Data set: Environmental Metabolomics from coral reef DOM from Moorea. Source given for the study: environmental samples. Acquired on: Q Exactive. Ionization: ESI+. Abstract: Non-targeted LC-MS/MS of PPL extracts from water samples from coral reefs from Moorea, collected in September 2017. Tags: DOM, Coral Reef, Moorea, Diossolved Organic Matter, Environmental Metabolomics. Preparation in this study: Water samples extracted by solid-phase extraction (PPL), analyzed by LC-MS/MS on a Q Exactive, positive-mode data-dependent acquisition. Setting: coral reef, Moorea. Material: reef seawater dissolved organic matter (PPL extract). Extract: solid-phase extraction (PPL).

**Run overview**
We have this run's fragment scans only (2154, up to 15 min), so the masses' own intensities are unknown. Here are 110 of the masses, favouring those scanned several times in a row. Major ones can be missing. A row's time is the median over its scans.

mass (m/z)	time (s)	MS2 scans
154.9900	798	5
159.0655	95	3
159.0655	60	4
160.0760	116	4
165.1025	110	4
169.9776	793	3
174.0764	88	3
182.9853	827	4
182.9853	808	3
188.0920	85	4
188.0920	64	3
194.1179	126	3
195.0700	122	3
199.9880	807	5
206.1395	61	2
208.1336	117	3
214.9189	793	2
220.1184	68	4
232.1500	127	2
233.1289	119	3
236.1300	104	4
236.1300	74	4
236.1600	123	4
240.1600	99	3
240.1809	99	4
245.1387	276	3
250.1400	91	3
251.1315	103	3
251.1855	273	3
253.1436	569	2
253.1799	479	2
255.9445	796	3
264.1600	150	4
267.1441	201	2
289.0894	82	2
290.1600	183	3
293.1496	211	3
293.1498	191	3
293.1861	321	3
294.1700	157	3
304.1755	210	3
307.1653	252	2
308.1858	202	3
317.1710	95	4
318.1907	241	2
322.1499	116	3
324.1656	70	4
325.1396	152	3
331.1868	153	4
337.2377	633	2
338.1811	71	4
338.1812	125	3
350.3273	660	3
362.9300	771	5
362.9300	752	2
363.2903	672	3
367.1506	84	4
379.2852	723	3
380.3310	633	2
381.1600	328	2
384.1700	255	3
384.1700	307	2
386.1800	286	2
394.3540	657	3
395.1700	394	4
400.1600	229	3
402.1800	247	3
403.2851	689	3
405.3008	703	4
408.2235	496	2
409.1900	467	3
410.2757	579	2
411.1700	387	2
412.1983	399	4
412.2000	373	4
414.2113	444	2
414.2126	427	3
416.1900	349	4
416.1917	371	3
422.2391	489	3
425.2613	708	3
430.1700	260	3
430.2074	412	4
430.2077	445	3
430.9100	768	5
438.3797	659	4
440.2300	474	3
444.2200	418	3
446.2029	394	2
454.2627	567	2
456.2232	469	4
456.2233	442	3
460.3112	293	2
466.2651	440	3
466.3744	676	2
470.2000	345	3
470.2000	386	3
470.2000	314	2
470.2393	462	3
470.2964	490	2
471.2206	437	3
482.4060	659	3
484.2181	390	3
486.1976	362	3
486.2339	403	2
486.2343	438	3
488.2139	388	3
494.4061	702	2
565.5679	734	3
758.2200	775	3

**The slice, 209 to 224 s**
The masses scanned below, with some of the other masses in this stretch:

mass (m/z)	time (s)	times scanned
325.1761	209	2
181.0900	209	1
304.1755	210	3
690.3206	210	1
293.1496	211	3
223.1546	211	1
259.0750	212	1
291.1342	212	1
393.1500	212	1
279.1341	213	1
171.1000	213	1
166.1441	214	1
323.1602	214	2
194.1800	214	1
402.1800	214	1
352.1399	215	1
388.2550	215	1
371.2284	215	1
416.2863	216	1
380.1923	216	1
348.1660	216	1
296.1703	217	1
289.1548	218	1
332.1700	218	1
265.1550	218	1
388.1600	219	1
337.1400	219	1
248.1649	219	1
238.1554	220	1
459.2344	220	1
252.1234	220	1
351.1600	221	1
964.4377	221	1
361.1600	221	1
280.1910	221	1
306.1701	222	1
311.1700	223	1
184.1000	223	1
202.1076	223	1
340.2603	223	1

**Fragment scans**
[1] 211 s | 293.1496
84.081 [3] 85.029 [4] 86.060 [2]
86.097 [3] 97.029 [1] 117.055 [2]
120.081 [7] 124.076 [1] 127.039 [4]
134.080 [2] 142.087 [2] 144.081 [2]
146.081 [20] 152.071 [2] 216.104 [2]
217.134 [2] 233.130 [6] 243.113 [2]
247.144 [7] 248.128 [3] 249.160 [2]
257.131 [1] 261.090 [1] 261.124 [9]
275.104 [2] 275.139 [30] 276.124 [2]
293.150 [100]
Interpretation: Ion formula C15H21N2O4+; adduct and structure open.
Assigned peaks:
m/z 84.081 C5H10N+
m/z 85.029 C4H5O2+
m/z 86.060 C4H8NO+
m/z 86.097 C5H12N+
m/z 97.029 C5H5O2+
m/z 117.055 C5H9O3+
m/z 120.081 C8H10N+
m/z 124.076 C7H10NO+
m/z 127.039 C6H7O3+
m/z 142.087 C7H12NO2+
m/z 144.081 C10H10N+
m/z 146.081 C6H12NO3+
m/z 152.071 C8H10NO2+
m/z 217.134 C13H17N2O+ (C2H4O3 lost)
m/z 233.130 C13H17N2O2+ (C2H4O2 lost)
m/z 243.113 C14H15N2O2+
m/z 247.144 C14H19N2O2+ (CH2O2 lost)
m/z 248.128 C14H18NO3+ (CH3NO lost)
m/z 249.160 C14H21N2O2+ (CO2 lost)
m/z 261.124 C14H17N2O3+ (CH4O lost)
m/z 275.139 C15H19N2O3+ (H2O lost)
m/z 276.124 C15H18NO4+ (NH3 lost)
m/z 293.150 precursor

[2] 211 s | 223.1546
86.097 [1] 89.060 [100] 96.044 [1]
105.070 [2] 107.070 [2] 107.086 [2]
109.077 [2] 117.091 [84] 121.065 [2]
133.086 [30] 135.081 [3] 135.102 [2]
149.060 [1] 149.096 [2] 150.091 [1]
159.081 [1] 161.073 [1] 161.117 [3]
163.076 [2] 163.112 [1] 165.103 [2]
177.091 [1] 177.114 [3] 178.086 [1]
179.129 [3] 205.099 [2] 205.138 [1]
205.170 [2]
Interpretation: Tentatively 3,6,9,12-Tetraoxatetradecan-1-ol, CCOCCOCCOCCOCCO (C10H22O5, [M+H]+). Likely class: Organooxygen compounds.
Assigned peaks:
m/z 89.060 C4H9O2+
m/z 117.091 C6H13O2+
m/z 133.086 C6H13O3+ (C4H10O2 lost)
Candidates for C10H22O5 [M+H]+, with the chance of each:
3,6,9,12-Tetraoxatetradecan-1-ol, CCOCCOCCOCCOCCO 57%
something else 43%

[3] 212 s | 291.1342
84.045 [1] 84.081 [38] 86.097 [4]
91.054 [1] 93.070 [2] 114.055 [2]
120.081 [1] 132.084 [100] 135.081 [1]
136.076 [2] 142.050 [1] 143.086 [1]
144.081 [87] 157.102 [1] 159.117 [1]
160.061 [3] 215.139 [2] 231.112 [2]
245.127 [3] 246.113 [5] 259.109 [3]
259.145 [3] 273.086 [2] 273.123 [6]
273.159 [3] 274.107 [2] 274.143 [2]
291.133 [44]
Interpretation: Ion formula C15H19N2O4+; adduct and structure open.
Assigned peaks:
m/z 84.081 C5H10N+
m/z 144.081 C10H10N+
m/z 246.113 C14H16NO3+ (CH3NO lost)
m/z 291.133 precursor

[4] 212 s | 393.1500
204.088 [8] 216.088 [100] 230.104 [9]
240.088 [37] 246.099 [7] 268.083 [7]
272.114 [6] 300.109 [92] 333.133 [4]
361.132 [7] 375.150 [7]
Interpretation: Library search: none. No confident formula.

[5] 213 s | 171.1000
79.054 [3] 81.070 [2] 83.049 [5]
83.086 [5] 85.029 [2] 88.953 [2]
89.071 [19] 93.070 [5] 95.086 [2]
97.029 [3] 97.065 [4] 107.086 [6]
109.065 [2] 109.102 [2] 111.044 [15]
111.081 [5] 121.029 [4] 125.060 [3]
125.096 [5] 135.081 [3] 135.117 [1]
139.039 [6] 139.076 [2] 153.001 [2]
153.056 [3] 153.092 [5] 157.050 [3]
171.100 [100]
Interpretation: Tentative composition C7H16NaO3+. This ion alone may not settle the call.

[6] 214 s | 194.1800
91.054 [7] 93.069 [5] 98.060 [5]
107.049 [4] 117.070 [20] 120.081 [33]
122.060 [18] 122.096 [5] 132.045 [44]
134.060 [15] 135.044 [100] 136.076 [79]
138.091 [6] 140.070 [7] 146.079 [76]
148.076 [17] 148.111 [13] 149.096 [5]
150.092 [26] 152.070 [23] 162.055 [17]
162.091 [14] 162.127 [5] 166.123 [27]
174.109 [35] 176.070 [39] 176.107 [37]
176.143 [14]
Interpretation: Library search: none. No confident formula.

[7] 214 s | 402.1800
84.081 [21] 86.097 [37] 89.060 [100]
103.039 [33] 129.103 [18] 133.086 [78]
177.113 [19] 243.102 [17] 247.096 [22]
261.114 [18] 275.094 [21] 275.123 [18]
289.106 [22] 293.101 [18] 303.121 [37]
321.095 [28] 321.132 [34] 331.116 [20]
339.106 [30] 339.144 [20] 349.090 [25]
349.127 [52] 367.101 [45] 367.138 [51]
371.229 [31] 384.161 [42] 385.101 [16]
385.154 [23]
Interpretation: Likely calcium adduct ion: CaC17H32NO7+. This scan alone may not settle the call.

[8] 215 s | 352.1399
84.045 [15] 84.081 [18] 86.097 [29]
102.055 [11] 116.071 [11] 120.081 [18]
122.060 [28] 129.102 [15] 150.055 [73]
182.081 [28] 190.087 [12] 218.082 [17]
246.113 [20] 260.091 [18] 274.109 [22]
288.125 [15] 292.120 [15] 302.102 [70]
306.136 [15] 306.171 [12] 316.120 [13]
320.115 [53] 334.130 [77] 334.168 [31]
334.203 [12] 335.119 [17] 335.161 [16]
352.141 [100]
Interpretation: Ion C17H22NO7+, likely [M+H]+ of C17H21NO7; structure open.
Assigned peaks:
m/z 84.045 C4H6NO+
m/z 84.081 C5H10N+
m/z 86.097 C5H12N+
m/z 102.055 C4H8NO2+
m/z 116.071 C5H10NO2+
m/z 120.081 C8H10N+
m/z 122.060 C7H8NO+
m/z 150.055 C8H8NO2+
m/z 182.081 C9H12NO3+
m/z 190.087 C11H12NO2+
m/z 218.082 C12H12NO3+
m/z 246.113 C14H16NO3+
m/z 260.091 C14H14NO4+ (C3H8O3 lost)
m/z 274.109 C15H16NO4+ (C2H6O3 lost)
m/z 334.130 C17H20NO6+ (H2O lost)
m/z 352.141 precursor

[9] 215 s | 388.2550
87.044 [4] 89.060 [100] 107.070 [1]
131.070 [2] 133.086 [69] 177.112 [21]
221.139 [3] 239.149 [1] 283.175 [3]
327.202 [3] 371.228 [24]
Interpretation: Best structure, with high confidence: Octaethylene glycol, OCCOCCOCCOCCOCCOCCOCCOCCO (C16H34O9, [M+NH4]+). Likely class: Organooxygen compounds.
Assigned peaks:
m/z 89.060 C4H9O2+ (*CCOCCO)
m/z 133.086 C6H13O3+ (*CCOCCOCCO)
m/z 177.112 C8H17O4+ (*CCOCCOCCOCCO)
m/z 371.228 C16H35O9+ (NH3 lost)
Candidates for C16H34O9 [M+NH4]+, with the chance of each:
Octaethylene glycol, OCCOCCOCCOCCOCCOCCOCCOCCO 91%
something else 9%

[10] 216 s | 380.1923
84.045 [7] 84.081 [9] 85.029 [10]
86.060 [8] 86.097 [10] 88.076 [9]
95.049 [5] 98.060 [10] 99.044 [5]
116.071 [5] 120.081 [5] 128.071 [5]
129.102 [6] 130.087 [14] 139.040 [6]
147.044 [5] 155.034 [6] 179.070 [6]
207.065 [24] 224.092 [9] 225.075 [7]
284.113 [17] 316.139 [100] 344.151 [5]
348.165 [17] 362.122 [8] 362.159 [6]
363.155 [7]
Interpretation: Ion C16H30NO9+, likely [M+H]+ of C16H29NO9; structure open.
Assigned peaks:
m/z 84.045 C4H6NO+
m/z 84.081 C5H10N+
m/z 85.029 C4H5O2+
m/z 86.060 C4H8NO+
m/z 86.097 C5H12N+
m/z 88.076 C4H10NO+
m/z 95.049 C6H7O+
m/z 98.060 C5H8NO+
m/z 99.044 C5H7O2+
m/z 116.071 C5H10NO2+
m/z 120.081 C8H10N+
m/z 128.071 C6H10NO2+
m/z 130.087 C6H12NO2+
m/z 139.040 C7H7O3+
m/z 147.044 C9H7O2+
m/z 155.034 C7H7O4+
m/z 179.070 C10H11O3+
m/z 207.065 C11H11O4+
m/z 284.113 C13H18NO6+
m/z 316.139 C14H22NO7+

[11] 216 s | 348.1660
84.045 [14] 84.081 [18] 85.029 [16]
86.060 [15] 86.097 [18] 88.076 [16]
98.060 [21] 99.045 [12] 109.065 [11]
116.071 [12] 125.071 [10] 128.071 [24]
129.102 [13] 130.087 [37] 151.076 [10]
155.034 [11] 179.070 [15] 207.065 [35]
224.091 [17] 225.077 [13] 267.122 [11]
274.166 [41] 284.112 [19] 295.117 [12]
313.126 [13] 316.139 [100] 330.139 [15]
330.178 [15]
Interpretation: Tentative composition C15H26NO8+.
Assigned peaks:
m/z 84.045 C4H6NO+
m/z 84.081 C5H10N+
m/z 85.029 C4H5O2+
m/z 86.060 C4H8NO+
m/z 86.097 C5H12N+
m/z 88.076 C4H10NO+
m/z 98.060 C5H8NO+
m/z 99.045 C5H7O2+
m/z 109.065 C7H9O+
m/z 116.071 C5H10NO2+
m/z 128.071 C6H10NO2+
m/z 130.087 C6H12NO2+
m/z 151.076 C9H11O2+
m/z 155.034 C7H7O4+
m/z 179.070 C10H11O3+
m/z 274.166 C13H24NO5+ (C2H2O3 lost)
m/z 284.112 C13H18NO6+
m/z 316.139 C14H22NO7+ (CH4O lost)

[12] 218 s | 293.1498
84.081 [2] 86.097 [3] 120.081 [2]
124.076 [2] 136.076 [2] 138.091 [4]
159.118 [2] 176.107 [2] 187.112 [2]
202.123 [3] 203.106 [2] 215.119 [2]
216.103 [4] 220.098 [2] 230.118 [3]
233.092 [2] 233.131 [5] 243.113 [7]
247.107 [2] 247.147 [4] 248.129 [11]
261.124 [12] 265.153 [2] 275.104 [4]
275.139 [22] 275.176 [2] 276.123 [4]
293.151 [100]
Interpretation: Ion C15H21N2O4+, likely [M+H]+ of C15H20N2O4; structure open.
Assigned peaks:
m/z 84.081 C5H10N+
m/z 86.097 C5H12N+
m/z 120.081 C8H10N+
m/z 124.076 C7H10NO+
m/z 136.076 C8H10NO+
m/z 138.091 C8H12NO+
m/z 159.118 C12H15+
m/z 176.107 C11H14NO+
m/z 187.112 C13H15O+
m/z 202.123 C13H16NO+ (C2H5NO3 lost)
m/z 203.106 C13H15O2+ (C2H6N2O2 lost)
m/z 215.119 C13H15N2O+ (C2H6O3 lost)
m/z 216.103 C13H14NO2+ (C2H7NO2 lost)
m/z 230.118 C14H16NO2+ (CH5NO2 lost)
m/z 233.092 C12H13N2O3+ (C3H8O lost)
m/z 243.113 C14H15N2O2+
m/z 248.129 C14H18NO3+ (CH3NO lost)
m/z 261.124 C14H17N2O3+ (CH4O lost)
m/z 275.139 C15H19N2O3+ (H2O lost)
m/z 276.123 C15H18NO4+ (NH3 lost)
m/z 293.151 precursor
Candidates for C15H20N2O4 [M+H]+, with the chance of each:
Bripiodionen, CC(C)C1OC(=C2C(=O)C(CC(N)=O)N=C2O)C=CC1C 6%
Epiderstatin, CC1CC(C)C(O)=NC1=CC(=O)CC1CC(=O)N=C(O)C1 5%
something else 89%

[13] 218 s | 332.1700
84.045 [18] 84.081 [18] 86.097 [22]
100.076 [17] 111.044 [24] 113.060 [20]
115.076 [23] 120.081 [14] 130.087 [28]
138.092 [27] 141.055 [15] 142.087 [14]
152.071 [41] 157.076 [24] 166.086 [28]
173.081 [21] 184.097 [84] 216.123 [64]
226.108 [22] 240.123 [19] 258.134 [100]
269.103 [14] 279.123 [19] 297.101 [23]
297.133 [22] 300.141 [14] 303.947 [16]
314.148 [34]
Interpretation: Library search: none. Formula candidates: C15H26NO7+, score 0.52. If C15H26NO7+: assigned product ions: 297.133 C15H21O6+, 279.123 C15H19O5+, 258.134 C12H20NO5+, 240.123 C12H18NO4+, 226.108 C11H16NO4+, 216.123 C10H18NO4+, 184.097 C9H14NO3+, 173.081 C8H13O4+, 166.086 C9H12NO2+, 152.071 C8H10NO2+, 141.055 C7H9O3+, 115.076 C6H11O2+, 113.060 C6H9O2+, 111.044 C6H7O2+. Precursor loses H2O + NH3 to 297.133.

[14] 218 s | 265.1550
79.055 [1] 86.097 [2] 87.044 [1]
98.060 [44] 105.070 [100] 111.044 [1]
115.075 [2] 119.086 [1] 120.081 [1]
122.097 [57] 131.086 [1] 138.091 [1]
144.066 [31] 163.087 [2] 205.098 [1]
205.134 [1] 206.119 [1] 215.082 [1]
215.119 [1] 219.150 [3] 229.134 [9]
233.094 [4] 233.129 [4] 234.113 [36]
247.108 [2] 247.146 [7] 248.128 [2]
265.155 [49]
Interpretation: Ion formula C14H21N2O3+; adduct and structure open. Likely class: Carboxylic acids and derivatives.
Assigned peaks:
m/z 98.060 C5H8NO+
m/z 105.070 C8H9+
m/z 122.097 C8H12N+
m/z 144.066 C6H10NO3+
m/z 229.134 C14H17N2O+ (2 H2O lost)
m/z 233.129 C13H17N2O2+ (CH4O lost)
m/z 234.113 C13H16NO3+ (CH5N lost)
m/z 265.155 precursor

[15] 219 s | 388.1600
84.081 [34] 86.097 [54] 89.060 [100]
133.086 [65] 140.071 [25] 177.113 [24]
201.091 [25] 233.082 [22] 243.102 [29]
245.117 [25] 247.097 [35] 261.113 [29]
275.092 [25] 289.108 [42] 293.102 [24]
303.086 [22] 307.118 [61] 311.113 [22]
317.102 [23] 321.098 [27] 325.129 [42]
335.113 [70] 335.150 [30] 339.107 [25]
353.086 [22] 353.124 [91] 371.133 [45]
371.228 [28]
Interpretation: Ion formula C17H26NO9+; adduct and structure open.
Assigned peaks:
m/z 89.060 C4H9O2+
m/z 133.086 C6H13O3+
m/z 177.113 C8H17O4+
m/z 201.091 C13H13O2+
m/z 243.102 C15H15O3+
m/z 245.117 C15H17O3+
m/z 247.097 C14H15O4+
m/z 261.113 C15H17O4+
m/z 275.092 C15H15O5+
m/z 289.108 C16H17O5+
m/z 293.102 C15H17O6+
m/z 303.086 C16H15O6+
m/z 307.118 C16H19O6+
m/z 311.113 C15H19O7+ (C2H7NO2 lost)
m/z 317.102 C17H17O6+
m/z 321.098 C16H17O7+
m/z 325.129 C16H21O7+ (CH5NO2 lost)
m/z 335.113 C17H19O7+ (2 H2O + NH3 lost)
m/z 339.107 C16H19O8+
m/z 353.124 C17H21O8+ (H2O + NH3 lost)
m/z 371.133 C17H23O9+ (NH3 lost)

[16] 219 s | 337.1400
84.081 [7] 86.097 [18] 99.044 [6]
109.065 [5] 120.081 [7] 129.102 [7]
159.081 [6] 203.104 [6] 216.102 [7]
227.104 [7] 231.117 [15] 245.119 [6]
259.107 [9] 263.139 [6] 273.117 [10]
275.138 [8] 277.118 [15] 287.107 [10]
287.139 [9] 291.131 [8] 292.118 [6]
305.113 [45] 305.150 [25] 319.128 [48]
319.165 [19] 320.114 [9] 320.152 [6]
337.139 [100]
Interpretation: Tentative composition C16H21N2O6+.
Assigned peaks:
m/z 84.081 C5H10N+
m/z 86.097 C5H12N+
m/z 99.044 C5H7O2+
m/z 109.065 C7H9O+
m/z 120.081 C8H10N+
m/z 129.102 C6H13N2O+
m/z 159.081 C11H11O+
m/z 216.102 C13H14NO2+
m/z 263.139 C14H19N2O3+ (C2H2O3 lost)
m/z 277.118 C14H17N2O4+ (C2H4O2 lost)
m/z 292.118 C15H18NO5+ (CH3NO lost)
m/z 305.113 C15H17N2O5+ (CH4O lost)
m/z 319.128 C16H19N2O5+ (H2O lost)
m/z 320.114 C16H18NO6+ (NH3 lost)
m/z 337.139 precursor

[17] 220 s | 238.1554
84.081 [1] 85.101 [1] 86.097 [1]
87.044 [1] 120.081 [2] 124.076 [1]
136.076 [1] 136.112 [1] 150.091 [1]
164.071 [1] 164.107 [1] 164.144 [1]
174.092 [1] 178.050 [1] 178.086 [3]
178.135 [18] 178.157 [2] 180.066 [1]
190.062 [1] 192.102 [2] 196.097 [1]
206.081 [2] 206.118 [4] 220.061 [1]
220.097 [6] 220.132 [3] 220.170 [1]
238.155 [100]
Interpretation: Tentative composition C12H20N3O2+. This ion alone may not settle the call.
Assigned peaks:
m/z 84.081 C5H10N+
m/z 85.101 C6H13+
m/z 86.097 C5H12N+
m/z 87.044 C4H7O2+
m/z 120.081 C8H10N+
m/z 124.076 C7H10NO+
m/z 136.076 C8H10NO+
m/z 136.112 C9H14N+
m/z 150.091 C9H12NO+ (C3H8N2O lost)
m/z 164.071 C9H10NO2+ (C3H10N2 lost)
m/z 164.107 C10H14NO+ (C2H6N2O lost)
m/z 164.144 C11H18N+ (CH2N2O2 lost)
m/z 174.092 C11H12NO+
m/z 178.086 C10H12NO2+ (C2H8N2 lost)
m/z 178.135 C10H16N3+ (C2H4O2 lost)
m/z 192.102 C11H14NO2+ (CH6N2 lost)
m/z 238.155 precursor

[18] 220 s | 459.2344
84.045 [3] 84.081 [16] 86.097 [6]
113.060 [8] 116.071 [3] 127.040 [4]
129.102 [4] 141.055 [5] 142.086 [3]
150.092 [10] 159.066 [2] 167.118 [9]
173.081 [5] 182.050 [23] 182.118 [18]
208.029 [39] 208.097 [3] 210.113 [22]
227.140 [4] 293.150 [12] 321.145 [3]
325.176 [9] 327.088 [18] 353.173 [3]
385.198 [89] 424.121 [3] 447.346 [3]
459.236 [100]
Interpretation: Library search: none. No confident formula. Low-mass fragments fit 173.081 C8H13O4+, 167.118 C9H15N2O+, 150.092 C9H12NO+, 141.055 C7H9O3+, 113.060 C6H9O2+, 86.097 C5H12N+, 84.081 C5H10N+.

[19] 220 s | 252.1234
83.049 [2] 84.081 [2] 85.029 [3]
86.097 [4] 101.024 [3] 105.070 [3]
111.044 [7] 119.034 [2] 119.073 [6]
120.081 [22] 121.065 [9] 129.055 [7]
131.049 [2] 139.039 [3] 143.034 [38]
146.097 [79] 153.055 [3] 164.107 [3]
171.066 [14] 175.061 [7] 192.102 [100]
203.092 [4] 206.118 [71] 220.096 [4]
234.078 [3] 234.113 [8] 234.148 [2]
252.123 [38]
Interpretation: Ion C13H18NO4+, likely [M+H]+ of C13H17NO4; structure open. Likely class: Carboxylic acids and derivatives.
Assigned peaks:
m/z 111.044 C6H7O2+
m/z 120.081 C8H10N+
m/z 121.065 C8H9O+
m/z 129.055 C6H9O3+
m/z 143.034 C6H7O4+
m/z 146.097 C10H12N+
m/z 171.066 C8H11O4+ (C5H7N lost)
m/z 192.102 C11H14NO2+ (C2H4O2 lost)
m/z 206.118 C12H16NO2+ (CH2O2 lost)
m/z 234.113 C13H16NO3+ (H2O lost)
m/z 252.123 precursor

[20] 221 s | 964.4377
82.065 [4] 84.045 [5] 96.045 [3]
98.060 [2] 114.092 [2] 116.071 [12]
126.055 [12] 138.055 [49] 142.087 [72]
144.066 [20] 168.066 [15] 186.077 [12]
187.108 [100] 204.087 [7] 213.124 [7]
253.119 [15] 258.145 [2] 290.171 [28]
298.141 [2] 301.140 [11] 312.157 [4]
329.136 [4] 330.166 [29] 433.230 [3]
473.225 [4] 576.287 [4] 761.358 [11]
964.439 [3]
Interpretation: Ion C40H66N7O20+, likely [M+H]+ of C40H65N7O20; structure open.
Assigned peaks:
m/z 82.065 C5H8N+
m/z 84.045 C4H6NO+
m/z 116.071 C5H10NO2+
m/z 126.055 C6H8NO2+
m/z 138.055 C7H8NO2+
m/z 142.087 C7H12NO2+
m/z 144.066 C6H10NO3+
m/z 168.066 C8H10NO3+
m/z 186.077 C8H12NO4+
m/z 187.108 C8H15N2O3+
m/z 204.087 C8H14NO5+
m/z 213.124 C10H17N2O3+
m/z 253.119 C12H17N2O4+
m/z 290.171 C12H24N3O5+
m/z 301.140 C13H21N2O6+
m/z 329.136 C15H17N6O3+
m/z 330.166 C14H24N3O6+
m/z 761.358 C32H53N6O15+
m/z 964.439 precursor

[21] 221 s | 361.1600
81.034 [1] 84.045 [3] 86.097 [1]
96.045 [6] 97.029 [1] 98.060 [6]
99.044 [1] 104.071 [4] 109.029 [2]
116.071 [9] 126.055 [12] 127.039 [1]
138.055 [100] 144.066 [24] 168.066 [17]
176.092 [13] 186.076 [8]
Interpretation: Tentative composition C15H25N2O8+.
Assigned peaks:
m/z 96.045 C5H6NO+
m/z 98.060 C5H8NO+
m/z 104.071 C4H10NO2+
m/z 116.071 C5H10NO2+
m/z 126.055 C6H8NO2+
m/z 138.055 C7H8NO2+
m/z 144.066 C6H10NO3+
m/z 168.066 C8H10NO3+
m/z 176.092 C7H14NO4+
m/z 186.076 C8H12NO4+
Candidates, with the chance of each:
COC(=O)C(C)NC(=O)C(C)OC1C(O)C2COC(O2)C1NC(C)=O as [M+H]+ (in silico) 9%
COC(=O)C(C)NC(=O)C(C)OC1C(O)C(CO)OC(O)C1NC(C)=O as [M+H-H2O]+ (in silico) 4%
something else 87%

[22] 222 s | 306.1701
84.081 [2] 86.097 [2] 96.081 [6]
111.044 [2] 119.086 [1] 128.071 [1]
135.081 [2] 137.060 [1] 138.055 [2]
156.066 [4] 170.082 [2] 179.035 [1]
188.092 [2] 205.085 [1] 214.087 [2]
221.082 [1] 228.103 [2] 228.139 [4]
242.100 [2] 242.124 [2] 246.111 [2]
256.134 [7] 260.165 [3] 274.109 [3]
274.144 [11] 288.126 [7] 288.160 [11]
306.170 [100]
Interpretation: Ion formula C17H24NO4+; adduct and structure open.
Assigned peaks:
m/z 84.081 C5H10N+
m/z 86.097 C5H12N+
m/z 96.081 C6H10N+
m/z 111.044 C6H7O2+
m/z 119.086 C9H11+
m/z 128.071 C6H10NO2+
m/z 135.081 C9H11O+
m/z 137.060 C8H9O2+
m/z 138.055 C7H8NO2+
m/z 156.066 C7H10NO3+
m/z 170.082 C8H12NO3+
m/z 179.035 C9H7O4+
m/z 188.092 C8H14NO4+
m/z 205.085 C12H13O3+
m/z 221.082 C12H13O4+ (C5H11N lost)
m/z 228.103 C14H14NO2+
m/z 228.139 C15H18NO+ (C2H6O3 lost)
m/z 256.134 C16H18NO2+
m/z 260.165 C16H22NO2+ (CH2O2 lost)
m/z 274.144 C16H20NO3+ (CH4O lost)
m/z 288.160 C17H22NO3+ (H2O lost)
m/z 306.170 precursor
Candidates for C17H23NO4 [M+H]+, with the chance of each:
COC1CC=C2CCN3CCCC4(O)COC(=O)C=C4C23C1 14%
COC1CC=C2CCN3CCCC4(CO)OC(=O)C=C4C23C1 4%
something else 82%

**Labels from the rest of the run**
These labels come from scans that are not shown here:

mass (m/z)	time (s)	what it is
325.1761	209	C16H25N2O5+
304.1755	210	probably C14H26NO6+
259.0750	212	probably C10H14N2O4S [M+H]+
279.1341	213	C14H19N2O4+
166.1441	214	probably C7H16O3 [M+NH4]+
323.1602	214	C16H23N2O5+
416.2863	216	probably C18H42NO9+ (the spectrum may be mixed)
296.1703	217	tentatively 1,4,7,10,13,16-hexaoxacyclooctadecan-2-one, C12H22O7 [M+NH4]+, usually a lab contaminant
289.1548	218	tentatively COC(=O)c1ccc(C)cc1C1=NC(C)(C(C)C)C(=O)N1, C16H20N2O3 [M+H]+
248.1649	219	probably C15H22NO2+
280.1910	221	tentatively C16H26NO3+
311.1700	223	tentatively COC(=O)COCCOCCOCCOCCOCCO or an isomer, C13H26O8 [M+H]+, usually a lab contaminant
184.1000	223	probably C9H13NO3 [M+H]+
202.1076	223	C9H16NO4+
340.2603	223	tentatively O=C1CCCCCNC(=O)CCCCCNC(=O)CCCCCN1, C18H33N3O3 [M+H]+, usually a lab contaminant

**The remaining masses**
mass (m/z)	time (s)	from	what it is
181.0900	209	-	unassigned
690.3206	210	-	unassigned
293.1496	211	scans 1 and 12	probably C15H20N2O4 [M+H]+
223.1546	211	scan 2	tentatively 3,6,9,12-Tetraoxatetradecan-1-ol, C10H22O5 [M+H]+, usually a lab contaminant
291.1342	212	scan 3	C15H19N2O4+
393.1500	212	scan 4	unassigned
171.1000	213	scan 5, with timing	probably [M+Na]+ of the molecule that gives 166.1441 (C7H16O3)
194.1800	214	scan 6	unassigned
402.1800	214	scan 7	probably a calcium adduct ion
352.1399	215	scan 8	probably C17H21NO7 [M+H]+
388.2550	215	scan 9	Octaethylene glycol, C16H34O9 [M+NH4]+, usually a lab contaminant
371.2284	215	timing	probably [M+H]+ of the molecule that gives 388.2550 (Octaethylene glycol), usually a lab contaminant
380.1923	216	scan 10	probably C16H29NO9 [M+H]+
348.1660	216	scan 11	tentatively C15H26NO8+
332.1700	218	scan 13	unassigned
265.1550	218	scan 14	C14H21N2O3+
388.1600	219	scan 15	C17H26NO9+
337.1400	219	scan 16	tentatively C16H21N2O6+
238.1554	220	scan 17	tentatively C12H20N3O2+
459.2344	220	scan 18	unassigned
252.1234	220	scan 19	probably C13H17NO4 [M+H]+
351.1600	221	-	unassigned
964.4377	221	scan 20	probably C40H65N7O20 [M+H]+
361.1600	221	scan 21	tentatively C15H25N2O8+
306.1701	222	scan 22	C17H24NO4+

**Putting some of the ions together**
- At 214 s, 2 masses probably come from one molecule, C7H16O3: 166.1441 [M+NH4]+ and 171.1000 [M+Na]+.
- At 215 s, 2 masses probably come from one molecule, Octaethylene glycol (C16H34O9), usually a lab contaminant: 388.2550 [M+NH4]+ and 371.2284 [M+H]+.